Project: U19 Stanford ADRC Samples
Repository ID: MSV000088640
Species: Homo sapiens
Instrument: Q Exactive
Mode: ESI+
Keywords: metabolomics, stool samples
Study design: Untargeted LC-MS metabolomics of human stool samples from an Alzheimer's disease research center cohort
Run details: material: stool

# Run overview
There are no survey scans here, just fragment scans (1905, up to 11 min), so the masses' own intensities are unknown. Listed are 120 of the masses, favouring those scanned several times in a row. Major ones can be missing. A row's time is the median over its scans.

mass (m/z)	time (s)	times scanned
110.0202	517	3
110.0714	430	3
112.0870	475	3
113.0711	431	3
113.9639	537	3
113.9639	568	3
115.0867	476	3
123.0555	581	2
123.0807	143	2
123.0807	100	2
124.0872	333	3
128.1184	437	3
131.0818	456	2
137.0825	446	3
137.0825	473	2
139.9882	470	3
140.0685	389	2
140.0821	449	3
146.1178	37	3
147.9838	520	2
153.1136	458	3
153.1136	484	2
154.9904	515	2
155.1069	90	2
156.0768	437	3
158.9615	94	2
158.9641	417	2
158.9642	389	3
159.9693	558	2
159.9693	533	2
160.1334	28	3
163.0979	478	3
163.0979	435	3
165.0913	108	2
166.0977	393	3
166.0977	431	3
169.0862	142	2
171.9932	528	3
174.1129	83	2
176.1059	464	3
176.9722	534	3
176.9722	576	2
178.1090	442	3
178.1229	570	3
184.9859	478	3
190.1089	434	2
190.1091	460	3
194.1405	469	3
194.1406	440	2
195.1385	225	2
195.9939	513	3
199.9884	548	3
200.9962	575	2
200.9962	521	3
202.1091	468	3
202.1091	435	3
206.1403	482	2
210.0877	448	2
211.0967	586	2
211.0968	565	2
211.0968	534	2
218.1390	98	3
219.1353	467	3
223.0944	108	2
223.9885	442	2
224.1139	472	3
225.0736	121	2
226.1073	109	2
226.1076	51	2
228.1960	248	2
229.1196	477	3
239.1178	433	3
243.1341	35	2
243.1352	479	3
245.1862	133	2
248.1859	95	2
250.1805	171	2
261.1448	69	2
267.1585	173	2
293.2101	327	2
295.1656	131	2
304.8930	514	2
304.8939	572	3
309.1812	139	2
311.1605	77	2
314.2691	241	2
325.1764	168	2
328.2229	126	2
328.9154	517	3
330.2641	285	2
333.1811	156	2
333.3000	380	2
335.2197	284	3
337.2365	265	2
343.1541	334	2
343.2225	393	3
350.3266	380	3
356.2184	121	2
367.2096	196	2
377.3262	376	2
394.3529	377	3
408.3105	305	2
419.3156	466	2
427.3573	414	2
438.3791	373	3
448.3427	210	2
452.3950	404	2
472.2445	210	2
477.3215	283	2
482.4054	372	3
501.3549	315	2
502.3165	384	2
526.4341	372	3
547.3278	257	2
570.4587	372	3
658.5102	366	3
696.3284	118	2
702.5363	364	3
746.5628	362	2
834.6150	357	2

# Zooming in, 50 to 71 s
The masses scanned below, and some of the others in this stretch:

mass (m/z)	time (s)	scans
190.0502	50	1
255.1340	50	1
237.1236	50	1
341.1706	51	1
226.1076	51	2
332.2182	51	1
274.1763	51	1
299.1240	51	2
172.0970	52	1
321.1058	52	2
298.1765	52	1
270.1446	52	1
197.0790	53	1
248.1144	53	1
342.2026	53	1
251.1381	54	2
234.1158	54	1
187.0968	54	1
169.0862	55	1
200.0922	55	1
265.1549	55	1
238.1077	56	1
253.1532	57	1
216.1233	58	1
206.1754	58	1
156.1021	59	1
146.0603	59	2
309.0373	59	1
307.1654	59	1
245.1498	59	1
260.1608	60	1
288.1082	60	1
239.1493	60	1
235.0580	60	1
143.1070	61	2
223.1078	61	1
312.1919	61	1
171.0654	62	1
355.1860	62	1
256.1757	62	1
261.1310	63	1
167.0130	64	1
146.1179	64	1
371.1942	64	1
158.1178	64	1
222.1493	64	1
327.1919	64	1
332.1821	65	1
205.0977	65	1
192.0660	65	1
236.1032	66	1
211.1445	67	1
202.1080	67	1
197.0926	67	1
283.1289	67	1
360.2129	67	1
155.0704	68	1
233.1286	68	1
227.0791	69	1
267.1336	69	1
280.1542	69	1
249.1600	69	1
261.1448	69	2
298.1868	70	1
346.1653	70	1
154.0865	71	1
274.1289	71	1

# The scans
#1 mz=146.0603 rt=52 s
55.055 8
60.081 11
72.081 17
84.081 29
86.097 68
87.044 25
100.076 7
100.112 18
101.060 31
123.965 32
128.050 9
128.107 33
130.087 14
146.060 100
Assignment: Composition C9H8NO+; not identified further. A better scan would help confirm this. Much of the strong signal is not assigned to this ion.

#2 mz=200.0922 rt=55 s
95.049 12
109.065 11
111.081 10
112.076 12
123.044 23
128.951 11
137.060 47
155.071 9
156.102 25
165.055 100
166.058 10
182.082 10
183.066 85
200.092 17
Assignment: Composition C9H14NO4+; not identified further. (p = 0.95).
Assigned peaks: 200.092 C9H14NO4+ (precursor) | 183.066 C9H11O4+ loss of NH3 | 182.082 C9H12NO3+ loss of H2O | 165.055 C9H9O3+ loss of H2O + NH3 | 156.102 C8H14NO2+ loss of CO2 | 155.071 C8H11O3+ loss of CH3NO | 137.060 C8H9O2+ loss of CH5NO2 | 123.044 C7H7O2+ loss of C2H7NO2 | 112.076 C6H10NO+ loss of C3H4O3 | 111.081 C7H11O+ loss of C2H3NO3 | 109.065 C7H9O+ loss of C2H5NO3 | 95.049 C6H7O+

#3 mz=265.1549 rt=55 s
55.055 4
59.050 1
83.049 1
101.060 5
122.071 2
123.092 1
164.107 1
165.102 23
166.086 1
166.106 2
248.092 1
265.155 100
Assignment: Composition C14H21N2O3+; not identified further. (p = 0.99).
Assigned peaks: 265.155 C14H21N2O3+ (precursor) | 165.102 C9H13N2O+ | 101.060 C5H9O2+ | 83.049 C5H7O+ | 55.055 C4H7+

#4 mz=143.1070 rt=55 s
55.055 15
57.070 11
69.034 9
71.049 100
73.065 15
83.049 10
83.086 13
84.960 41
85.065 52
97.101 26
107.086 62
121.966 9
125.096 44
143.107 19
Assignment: Composition C8H15O2+; not identified further. (p = 1.00).
Assigned peaks: 143.107 C8H15O2+ (precursor) | 125.096 C8H13O+ loss of H2O | 107.086 C8H11+ loss of 2 H2O | 97.101 C7H13+ loss of CH2O2 | 85.065 C5H9O+ loss of C3H6O | 83.086 C6H11+ loss of C2H4O2 | 83.049 C5H7O+ loss of C3H8O | 73.065 C4H9O+ loss of C4H6O | 71.049 C4H7O+ loss of C4H8O | 69.034 C4H5O+ loss of C4H10O | 57.070 C4H9+ loss of C4H6O2 | 55.055 C4H7+ loss of C4H8O2

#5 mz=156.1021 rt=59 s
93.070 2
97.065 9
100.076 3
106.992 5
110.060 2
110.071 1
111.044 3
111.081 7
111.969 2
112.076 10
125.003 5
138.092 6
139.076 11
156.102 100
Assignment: Composition C8H14NO2+; not identified further. (p = 0.94).
Assigned peaks: 156.102 C8H14NO2+ (precursor) | 139.076 C8H11O2+ loss of NH3 | 138.092 C8H12NO+ loss of H2O | 112.076 C6H10NO+ loss of C2H4O | 111.081 C7H11O+ loss of CH3NO | 111.044 C6H7O2+ loss of C2H7N | 110.060 C6H8NO+ loss of C2H6O | 100.076 C5H10NO+ loss of C3H4O | 97.065 C6H9O+ loss of C2H5NO | 93.070 C7H9+ loss of CH5NO2

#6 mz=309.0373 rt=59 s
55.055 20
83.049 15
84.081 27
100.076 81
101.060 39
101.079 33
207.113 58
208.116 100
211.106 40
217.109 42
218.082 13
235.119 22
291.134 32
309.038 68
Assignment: Fragments with one fitting formula: 101.060 C5H9O2+, 100.076 C5H10NO+, 84.081 C5H10N+, 83.049 C5H7O+, 55.055 C4H7+. Possible markers: 84.081 (lysine or pipecolate immonium).

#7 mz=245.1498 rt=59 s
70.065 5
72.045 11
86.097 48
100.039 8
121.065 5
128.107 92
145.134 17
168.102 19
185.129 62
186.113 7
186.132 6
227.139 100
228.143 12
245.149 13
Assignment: Ion C11H21N2O4+, likely [M+H]+ of C11H20N2O4; structure open. (p = 0.99). Likely class: Fatty Acyls.
Assigned peaks: 245.149 C11H21N2O4+ (precursor) | 227.139 C11H19N2O3+ loss of H2O | 186.113 C9H16NO3+ loss of C2H5NO | 185.129 C9H17N2O2+ loss of C2H4O2 | 168.102 C9H14NO2+ loss of C2H7NO2 | 145.134 C7H17N2O+ | 128.107 C7H14NO+ | 121.065 C8H9O+ | 100.039 C4H6NO2+ | 86.097 C5H12N+ | 72.045 C3H6NO+ | 70.065 C4H8N+
Chance of each structure for C11H20N2O4 [M+H]+: CC(=O)NCCCCCNC(=O)CCC(=O)O (in silico): 22% | something else: 78%

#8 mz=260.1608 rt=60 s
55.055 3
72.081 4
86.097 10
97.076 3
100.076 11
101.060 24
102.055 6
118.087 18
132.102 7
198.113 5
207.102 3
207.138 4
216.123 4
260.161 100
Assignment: Ion formula probably C11H22N3O4+. (p = 0.58). Likely class: Carboxylic acids and derivatives.
Assigned peaks: 260.161 C11H22N3O4+ (precursor) | 216.123 C10H18NO4+ loss of CH4N2 | 198.113 C10H16NO3+ loss of CH6N2O | 132.102 C6H14NO2+ | 118.087 C5H12NO2+ | 102.055 C4H8NO2+ | 101.060 C5H9O2+ | 100.076 C5H10NO+ | 97.076 C5H9N2+ | 86.097 C5H12N+ | 72.081 C4H10N+ | 55.055 C4H7+

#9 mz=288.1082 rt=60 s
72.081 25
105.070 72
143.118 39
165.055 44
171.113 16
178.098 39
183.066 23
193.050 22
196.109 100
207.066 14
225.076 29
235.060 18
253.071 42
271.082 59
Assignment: Composition C12H18NO7+; not identified further. (p = 0.99).
Assigned peaks: 271.082 C12H15O7+ loss of NH3 | 253.071 C12H13O6+ loss of H2O + NH3 | 235.060 C12H11O5+ loss of 2 H2O + NH3 | 225.076 C11H13O5+ loss of CH5NO2 | 207.066 C11H11O4+ | 193.050 C10H9O4+ | 183.066 C9H11O4+ | 165.055 C9H9O3+ | 105.070 C8H9+

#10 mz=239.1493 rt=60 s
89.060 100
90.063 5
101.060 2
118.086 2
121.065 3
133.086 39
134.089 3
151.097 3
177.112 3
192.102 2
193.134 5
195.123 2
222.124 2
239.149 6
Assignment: Composition C10H23O6+; not identified further. (p = 1.00). Likely class: Organooxygen compounds. May be an in-source fragment.
Assigned peaks: 239.149 C10H23O6+ (precursor) | 133.086 C6H13O3+ | 89.060 C4H9O2+

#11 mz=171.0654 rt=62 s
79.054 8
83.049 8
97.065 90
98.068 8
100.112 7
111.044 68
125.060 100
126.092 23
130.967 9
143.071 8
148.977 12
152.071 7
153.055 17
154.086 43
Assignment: Ion C8H11O4+, likely [M+H]+ of C8H10O4; structure open. (p = 0.90).
Assigned peaks: 153.055 C8H9O3+ loss of H2O | 143.071 C7H11O3+ loss of CO | 125.060 C7H9O2+ loss of CH2O2 | 111.044 C6H7O2+ loss of C2H4O2 | 97.065 C6H9O+ loss of C2H2O3 | 83.049 C5H7O+ loss of C3H4O3 | 79.054 C6H7+ loss of C2H4O4

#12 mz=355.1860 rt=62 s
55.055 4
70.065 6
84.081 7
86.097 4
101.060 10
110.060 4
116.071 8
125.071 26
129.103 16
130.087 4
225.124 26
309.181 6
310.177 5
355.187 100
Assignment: Ion formula probably C17H27N2O6+. (p = 0.83).
Assigned peaks: 355.187 C17H27N2O6+ (precursor) | 309.181 C16H25N2O4+ loss of CH2O2 | 225.124 C11H17N2O3+ | 130.087 C6H12NO2+ | 129.103 C6H13N2O+ | 125.071 C6H9N2O+ | 116.071 C5H10NO2+ | 110.060 C6H8NO+ | 101.060 C5H9O2+ | 86.097 C5H12N+ | 84.081 C5H10N+ | 70.065 C4H8N+ | 55.055 C4H7+
Chance of each structure for C17H26N2O6 [M+H]+: CC(C)(CO)C(O)C(=O)NCCC(=O)NCCc1ccc(O)c(O)c1: 7% | CC(C)CC1C(=O)N2CCCC2C2(O)OC(C(=O)O)(C(C)C)C(=O)N12: 3% | something else: 90%

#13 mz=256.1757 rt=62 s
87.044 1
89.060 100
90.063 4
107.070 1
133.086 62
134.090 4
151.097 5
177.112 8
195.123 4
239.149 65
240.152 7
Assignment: C10H22O6, seen as [M+NH4]+; assigned to pentaethylene glycol, OCCOCCOCCOCCOCCO. (p = 0.91). Likely class: Organooxygen compounds.
Assigned peaks: 239.149 C10H23O6+ loss of NH3 | 177.112 C8H17O4+ from *CCOCCOCCOCCO | 151.097 C6H15O4+ from *OCCOCCOCCO | 133.086 C6H13O3+ from *CCOCCOCCO | 89.060 C4H9O2+ from *CCOCCO
Chance of each structure for C10H22O6 [M+NH4]+: pentaethylene glycol, OCCOCCOCCOCCOCCO: 91% | something else: 9%

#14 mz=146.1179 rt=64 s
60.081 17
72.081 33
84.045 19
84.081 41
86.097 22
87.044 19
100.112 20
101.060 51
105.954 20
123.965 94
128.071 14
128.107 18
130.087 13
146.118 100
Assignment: Composition C7H16NO2+; not identified further. (p = 0.97).
Assigned peaks: 146.118 C7H16NO2+ (precursor) | 130.087 C6H12NO2+ loss of CH4 | 128.107 C7H14NO+ loss of H2O | 101.060 C5H9O2+ loss of C2H7N | 100.112 C6H14N+ loss of CH2O2 | 87.044 C4H7O2+ loss of C3H9N | 86.097 C5H12N+ loss of C2H4O2 | 84.081 C5H10N+ loss of C2H6O2 | 84.045 C4H6NO+ | 72.081 C4H10N+ loss of C3H6O2 | 60.081 C3H10N+ loss of C4H6O2

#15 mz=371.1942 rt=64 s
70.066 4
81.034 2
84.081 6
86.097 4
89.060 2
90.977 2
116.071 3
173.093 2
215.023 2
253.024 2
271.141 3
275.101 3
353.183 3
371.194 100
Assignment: Ion formula probably C19H28N2NaO4+. (p = 0.72).
Assigned peaks: 371.194 C19H28N2NaO4+ (precursor) | 353.183 C19H26N2NaO3+ loss of H2O | 275.101 C12H16N2NaO4+ loss of C7H12 | 173.093 C7H13N2O3+ | 116.071 C5H10NO2+ | 86.097 C5H12N+ | 84.081 C5H10N+ | 81.034 C5H5O+ | 70.066 C4H8N+

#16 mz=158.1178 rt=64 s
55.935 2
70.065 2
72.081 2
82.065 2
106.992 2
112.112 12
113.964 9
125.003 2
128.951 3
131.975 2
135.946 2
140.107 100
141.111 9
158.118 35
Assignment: Composition C8H16NO2+; not identified further. (p = 1.00).
Assigned peaks: 158.118 C8H16NO2+ (precursor) | 140.107 C8H14NO+ loss of H2O | 112.112 C7H14N+ loss of CH2O2

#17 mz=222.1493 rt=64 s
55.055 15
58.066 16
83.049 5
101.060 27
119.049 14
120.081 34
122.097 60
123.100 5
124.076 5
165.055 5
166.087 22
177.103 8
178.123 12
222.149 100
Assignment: Composition C13H20NO2+; not identified further. (p = 0.98).
Assigned peaks: 222.149 C13H20NO2+ (precursor) | 178.123 C11H16NO+ loss of C2H4O | 166.087 C9H12NO2+ loss of C4H8 | 124.076 C7H10NO+ loss of C6H10O | 122.097 C8H12N+ | 120.081 C8H10N+ | 119.049 C8H7O+ | 101.060 C5H9O2+ | 83.049 C5H7O+ | 58.066 C3H8N+ | 55.055 C4H7+

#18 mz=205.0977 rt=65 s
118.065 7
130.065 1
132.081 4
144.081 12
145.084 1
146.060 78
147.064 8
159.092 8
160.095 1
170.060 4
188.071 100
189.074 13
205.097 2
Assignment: Neutral formula C11H12N2O2 ([M+H]+); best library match Tryptophan, SMILES NC(Cc1c[nH]c2ccccc12)C(=O)O. The spectrum does not separate it from O=C(O)CNCc1c[nH]c2ccccc12. Class: Organoheterocyclic compounds / Indoles and derivatives.
Assigned peaks: 205.097 C11H13N2O2+ (precursor) | 188.071 C11H10NO2+ loss of NH3 | 170.060 C11H8NO+ loss of H2O + NH3 | 159.092 C10H11N2+ loss of CH2O2 | 146.060 C9H8NO+ loss of C2H5NO | 144.081 C10H10N+ loss of CH3NO2 | 132.081 C9H10N+ loss of C2H3NO2 | 130.065 C9H8N+ loss of C2H5NO2 | 118.065 C8H8N+ loss of C3H5NO2

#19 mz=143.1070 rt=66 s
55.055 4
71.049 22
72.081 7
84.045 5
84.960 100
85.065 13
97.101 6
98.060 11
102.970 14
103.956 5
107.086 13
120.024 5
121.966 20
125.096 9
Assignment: Ion formula probably C8H15O2+. Much of the strong signal is not assigned to this ion.

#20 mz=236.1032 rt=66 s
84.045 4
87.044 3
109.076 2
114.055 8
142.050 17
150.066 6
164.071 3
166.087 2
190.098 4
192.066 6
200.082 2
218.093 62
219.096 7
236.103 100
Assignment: Ion C11H14N3O3+, likely [M+H]+ of C11H13N3O3; structure open. (p = 0.74).
Assigned peaks: 236.103 C11H14N3O3+ (precursor) | 218.093 C11H12N3O2+ loss of H2O | 192.066 C10H10NO3+ loss of CH4N2 | 190.098 C10H12N3O+ loss of CH2O2 | 164.071 C9H10NO2+ loss of C2H4N2O | 150.066 C7H8N3O+ loss of C4H6O2 | 142.050 C6H8NO3+ loss of C5H6N2 | 114.055 C5H8NO2+ | 87.044 C4H7O2+ | 84.045 C4H6NO+
Chance of each structure for C11H13N3O3 [M+H]+: 4-[(2-oxo-1,3-dihydrobenzimidazol-5-yl)amino]butanoic acid, O=C(O)CCCNc1ccc2[nH]c(=O)[nH]c2c1: 17% | something else: 83%

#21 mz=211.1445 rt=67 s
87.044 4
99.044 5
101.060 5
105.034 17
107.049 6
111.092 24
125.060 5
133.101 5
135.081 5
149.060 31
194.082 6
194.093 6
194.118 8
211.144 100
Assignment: Composition C11H19N2O2+; not identified further. (p = 0.99).
Assigned peaks: 211.144 C11H19N2O2+ (precursor) | 194.118 C11H16NO2+ loss of NH3 | 135.081 C9H11O+ loss of C2H8N2O | 133.101 C10H13+ loss of CH6N2O2 | 125.060 C7H9O2+ loss of C4H10N2 | 111.092 C6H11N2+ | 107.049 C7H7O+ | 105.034 C7H5O+ | 101.060 C5H9O2+ | 99.044 C5H7O2+ | 87.044 C4H7O2+

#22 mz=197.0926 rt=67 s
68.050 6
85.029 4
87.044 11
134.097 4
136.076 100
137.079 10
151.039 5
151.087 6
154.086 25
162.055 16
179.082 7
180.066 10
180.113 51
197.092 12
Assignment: Composition C9H13N2O3+; not identified further. (p = 0.99).
Assigned peaks: 197.092 C9H13N2O3+ (precursor) | 180.066 C9H10NO3+ loss of NH3 | 179.082 C9H11N2O2+ loss of H2O | 162.055 C9H8NO2+ loss of H2O + NH3 | 154.086 C8H12NO2+ loss of HNCO | 151.087 C8H11N2O+ loss of CH2O2 | 151.039 C8H7O3+ loss of CH6N2 | 136.076 C8H10NO+ loss of CH3NO2 | 87.044 C4H7O2+ | 85.029 C4H5O2+ | 68.050 C4H6N+

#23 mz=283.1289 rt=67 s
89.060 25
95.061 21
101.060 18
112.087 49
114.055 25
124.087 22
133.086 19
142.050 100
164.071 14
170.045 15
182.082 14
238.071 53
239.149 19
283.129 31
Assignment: Composition C13H19N2O5+; not identified further. (p = 0.93).
Assigned peaks: 283.129 C13H19N2O5+ (precursor) | 238.071 C11H12NO5+ loss of C2H7N | 182.082 C9H12NO3+ | 170.045 C7H8NO4+ | 164.071 C9H10NO2+ | 142.050 C6H8NO3+ | 133.086 C6H13O3+ | 114.055 C5H8NO2+ | 101.060 C5H9O2+ | 95.061 C5H7N2+ | 89.060 C4H9O2+

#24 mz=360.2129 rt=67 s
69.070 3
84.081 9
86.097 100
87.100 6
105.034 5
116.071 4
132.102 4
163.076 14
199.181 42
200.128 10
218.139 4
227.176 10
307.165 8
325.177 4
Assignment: [M+H]+ of C16H29N3O6; a weak lead is Leu-Ile-Asp, CCC(C)C(NC(=O)C(N)CC(C)C)C(=O)NC(CC(=O)O)C(=O)O or something close to it. (p = 0.50).
Assigned peaks: 307.165 C16H23N2O4+ loss of 2 H2O + NH3 | 227.176 C12H23N2O2+ | 200.128 C10H18NO3+ | 199.181 C11H23N2O+ | 163.076 C10H11O2+ | 132.102 C6H14NO2+ | 116.071 C5H10NO2+ | 105.034 C7H5O+ | 86.097 C5H12N+ | 84.081 C5H10N+

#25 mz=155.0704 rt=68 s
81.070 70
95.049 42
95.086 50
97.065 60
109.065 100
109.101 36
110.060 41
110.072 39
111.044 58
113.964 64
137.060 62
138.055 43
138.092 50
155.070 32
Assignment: Losses from the precursor: H2O to 137.060, CH2O2 to 109.065, C2H4O2 to 95.049, C2H2O3 to 81.070. Fragments with one fitting formula: 111.044 C6H7O2+, 110.072 C5H8N3+, 110.060 C6H8NO+, 109.065 C7H9O+, 97.065 C6H9O+, 95.086 C7H11+, 95.049 C6H7O+, 81.070 C6H9+. Possible markers: 110.072 (histidine immonium).

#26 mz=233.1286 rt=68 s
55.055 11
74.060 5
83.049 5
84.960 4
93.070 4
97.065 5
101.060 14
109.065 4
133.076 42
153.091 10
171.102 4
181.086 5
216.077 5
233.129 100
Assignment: Ion formula probably C13H17N2O2+. (p = 0.87).
Assigned peaks: 233.129 C13H17N2O2+ (precursor) | 153.091 C9H13O2+ loss of C4H4N2 | 133.076 C8H9N2+ | 109.065 C7H9O+ | 101.060 C5H9O2+ | 97.065 C6H9O+ | 93.070 C7H9+ | 83.049 C5H7O+ | 74.060 C3H8NO+ | 55.055 C4H7+

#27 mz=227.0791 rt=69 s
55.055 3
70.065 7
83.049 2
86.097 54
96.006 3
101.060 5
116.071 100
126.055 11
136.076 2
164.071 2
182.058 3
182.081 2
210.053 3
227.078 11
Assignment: Appears at about the same time as scan 18, and together they fit one molecule, C11H12N2O2, as [M+H]+ there and [M+Na]+ here. Tentatively Tryptophan, NC(Cc1c[nH]c2ccccc12)C(=O)O (C11H12N2O2, [M+Na]+). (p = 0.57).
Assigned peaks: 227.078 C11H12N2NaO2+ (precursor) | 126.055 C6H8NO2+ | 116.071 C5H10NO2+ | 101.060 C5H9O2+ | 70.065 C4H8N+
Chance of each structure for C11H12N2O2 [M+Na]+: Tryptophan, NC(Cc1c[nH]c2ccccc12)C(=O)O: 57% | something else: 43%

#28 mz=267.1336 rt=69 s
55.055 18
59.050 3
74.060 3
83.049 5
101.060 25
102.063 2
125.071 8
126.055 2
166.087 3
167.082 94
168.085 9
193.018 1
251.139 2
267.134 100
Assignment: Ion C13H19N2O4+, likely [M+H]+ of C13H18N2O4; structure open. (p = 0.90). Likely class: Carboxylic acids and derivatives.
Assigned peaks: 267.134 C13H19N2O4+ (precursor) | 167.082 C8H11N2O2+ | 125.071 C6H9N2O+ | 101.060 C5H9O2+ | 83.049 C5H7O+ | 55.055 C4H7+

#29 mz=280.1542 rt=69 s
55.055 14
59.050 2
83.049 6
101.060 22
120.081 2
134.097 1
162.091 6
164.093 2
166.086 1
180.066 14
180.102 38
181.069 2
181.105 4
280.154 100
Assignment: Ion formula probably C15H22NO4+. (p = 0.74).
Assigned peaks: 280.154 C15H22NO4+ (precursor) | 180.102 C10H14NO2+ | 180.066 C9H10NO3+ | 162.091 C10H12NO+ | 120.081 C8H10N+ | 101.060 C5H9O2+ | 83.049 C5H7O+ | 59.050 C3H7O+ | 55.055 C4H7+

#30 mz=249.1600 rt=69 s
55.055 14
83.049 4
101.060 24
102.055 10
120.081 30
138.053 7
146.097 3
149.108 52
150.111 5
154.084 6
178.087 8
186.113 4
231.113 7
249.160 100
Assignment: Ion formula probably C14H21N2O2+. (p = 0.65).
Assigned peaks: 249.160 C14H21N2O2+ (precursor) | 178.087 C10H12NO2+ loss of C4H9N | 149.108 C9H13N2+ | 146.097 C10H12N+ | 120.081 C8H10N+ | 102.055 C4H8NO2+ | 101.060 C5H9O2+ | 83.049 C5H7O+ | 55.055 C4H7+

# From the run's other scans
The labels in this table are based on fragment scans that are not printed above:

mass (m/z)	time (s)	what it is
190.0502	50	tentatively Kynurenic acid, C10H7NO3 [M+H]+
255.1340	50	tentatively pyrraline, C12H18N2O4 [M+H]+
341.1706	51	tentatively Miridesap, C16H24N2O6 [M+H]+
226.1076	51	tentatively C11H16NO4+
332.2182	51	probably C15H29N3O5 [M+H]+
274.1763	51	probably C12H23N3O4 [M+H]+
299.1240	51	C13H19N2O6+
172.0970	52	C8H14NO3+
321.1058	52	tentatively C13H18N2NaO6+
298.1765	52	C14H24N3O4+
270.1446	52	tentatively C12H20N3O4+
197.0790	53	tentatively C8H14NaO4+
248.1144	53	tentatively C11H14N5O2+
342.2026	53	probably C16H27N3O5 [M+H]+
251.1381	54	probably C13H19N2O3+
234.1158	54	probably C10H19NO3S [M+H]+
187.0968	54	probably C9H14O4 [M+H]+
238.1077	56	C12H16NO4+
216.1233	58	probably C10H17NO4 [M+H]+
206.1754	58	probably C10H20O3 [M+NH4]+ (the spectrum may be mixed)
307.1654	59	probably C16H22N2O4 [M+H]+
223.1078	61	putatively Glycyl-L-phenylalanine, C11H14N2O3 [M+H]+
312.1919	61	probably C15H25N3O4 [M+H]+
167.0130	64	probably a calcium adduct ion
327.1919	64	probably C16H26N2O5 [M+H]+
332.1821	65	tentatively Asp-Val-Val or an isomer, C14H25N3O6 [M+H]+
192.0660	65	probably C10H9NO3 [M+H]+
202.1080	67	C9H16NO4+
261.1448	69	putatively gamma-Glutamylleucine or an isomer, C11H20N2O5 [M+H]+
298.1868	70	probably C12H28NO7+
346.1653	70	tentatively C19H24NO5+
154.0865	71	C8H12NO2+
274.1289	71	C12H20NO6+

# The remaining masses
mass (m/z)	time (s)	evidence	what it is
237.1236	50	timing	probably [M+H-H2O]+ of the molecule that gives 255.1340 (tentatively pyrraline)
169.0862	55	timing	probably [M+H-H2O]+ of the molecule that gives 187.0968 (C9H14O4)
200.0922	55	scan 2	C9H14NO4+
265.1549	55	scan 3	C14H21N2O3+
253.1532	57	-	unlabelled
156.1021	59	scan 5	C8H14NO2+
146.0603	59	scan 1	probably C9H8NO+ (the spectrum may be mixed)
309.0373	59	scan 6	unlabelled
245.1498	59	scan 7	probably C11H20N2O4 [M+H]+
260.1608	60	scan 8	tentatively C11H22N3O4+
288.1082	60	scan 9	C12H18NO7+
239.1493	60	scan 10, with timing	probably [M+H]+ of the molecule that gives 256.1757 (pentaethylene glycol), usually a lab contaminant
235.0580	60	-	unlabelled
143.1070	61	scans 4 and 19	C8H15O2+
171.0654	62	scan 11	probably C8H10O4 [M+H]+
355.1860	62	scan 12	tentatively C17H27N2O6+
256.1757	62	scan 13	pentaethylene glycol, C10H22O6 [M+NH4]+, usually a lab contaminant
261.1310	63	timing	probably [M+Na]+ of the molecule that gives 256.1757 (pentaethylene glycol), usually a lab contaminant
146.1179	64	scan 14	C7H16NO2+
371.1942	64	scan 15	tentatively C19H28N2NaO4+
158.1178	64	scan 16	C8H16NO2+
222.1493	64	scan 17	C13H20NO2+
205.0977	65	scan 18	putatively Tryptophan or an isomer, C11H12N2O2 [M+H]+
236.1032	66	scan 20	probably C11H13N3O3 [M+H]+
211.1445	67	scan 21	C11H19N2O2+
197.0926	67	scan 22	C9H13N2O3+
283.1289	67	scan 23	C13H19N2O5+
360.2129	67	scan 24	tentatively Leu-Ile-Asp or an isomer, C16H29N3O6 [M+H]+
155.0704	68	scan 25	unlabelled
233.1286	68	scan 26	tentatively C13H17N2O2+
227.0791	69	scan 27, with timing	probably [M+Na]+ of the molecule that gives 205.0977 (putatively Tryptophan or an isomer)
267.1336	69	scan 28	probably C13H18N2O4 [M+H]+
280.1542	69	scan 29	tentatively C15H22NO4+
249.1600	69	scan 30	tentatively C14H21N2O2+

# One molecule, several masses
- At 50 s, 2 masses probably come from one molecule, tentatively pyrraline (C12H18N2O4): 255.1340 [M+H]+ and 237.1236 [M+H-H2O]+.
- At 54 s, 2 masses probably come from one molecule, C9H14O4: 187.0968 [M+H]+ and 169.0862 [M+H-H2O]+.
- At 62 s, 3 masses probably come from one molecule, pentaethylene glycol (C10H22O6), usually a lab contaminant: 256.1757 [M+NH4]+, 239.1493 [M+H]+ and 261.1310 [M+Na]+.
- At 65 s, 2 masses probably come from one molecule, putatively Tryptophan or an isomer (C11H12N2O2): 205.0977 [M+H]+ and 227.0791 [M+Na]+.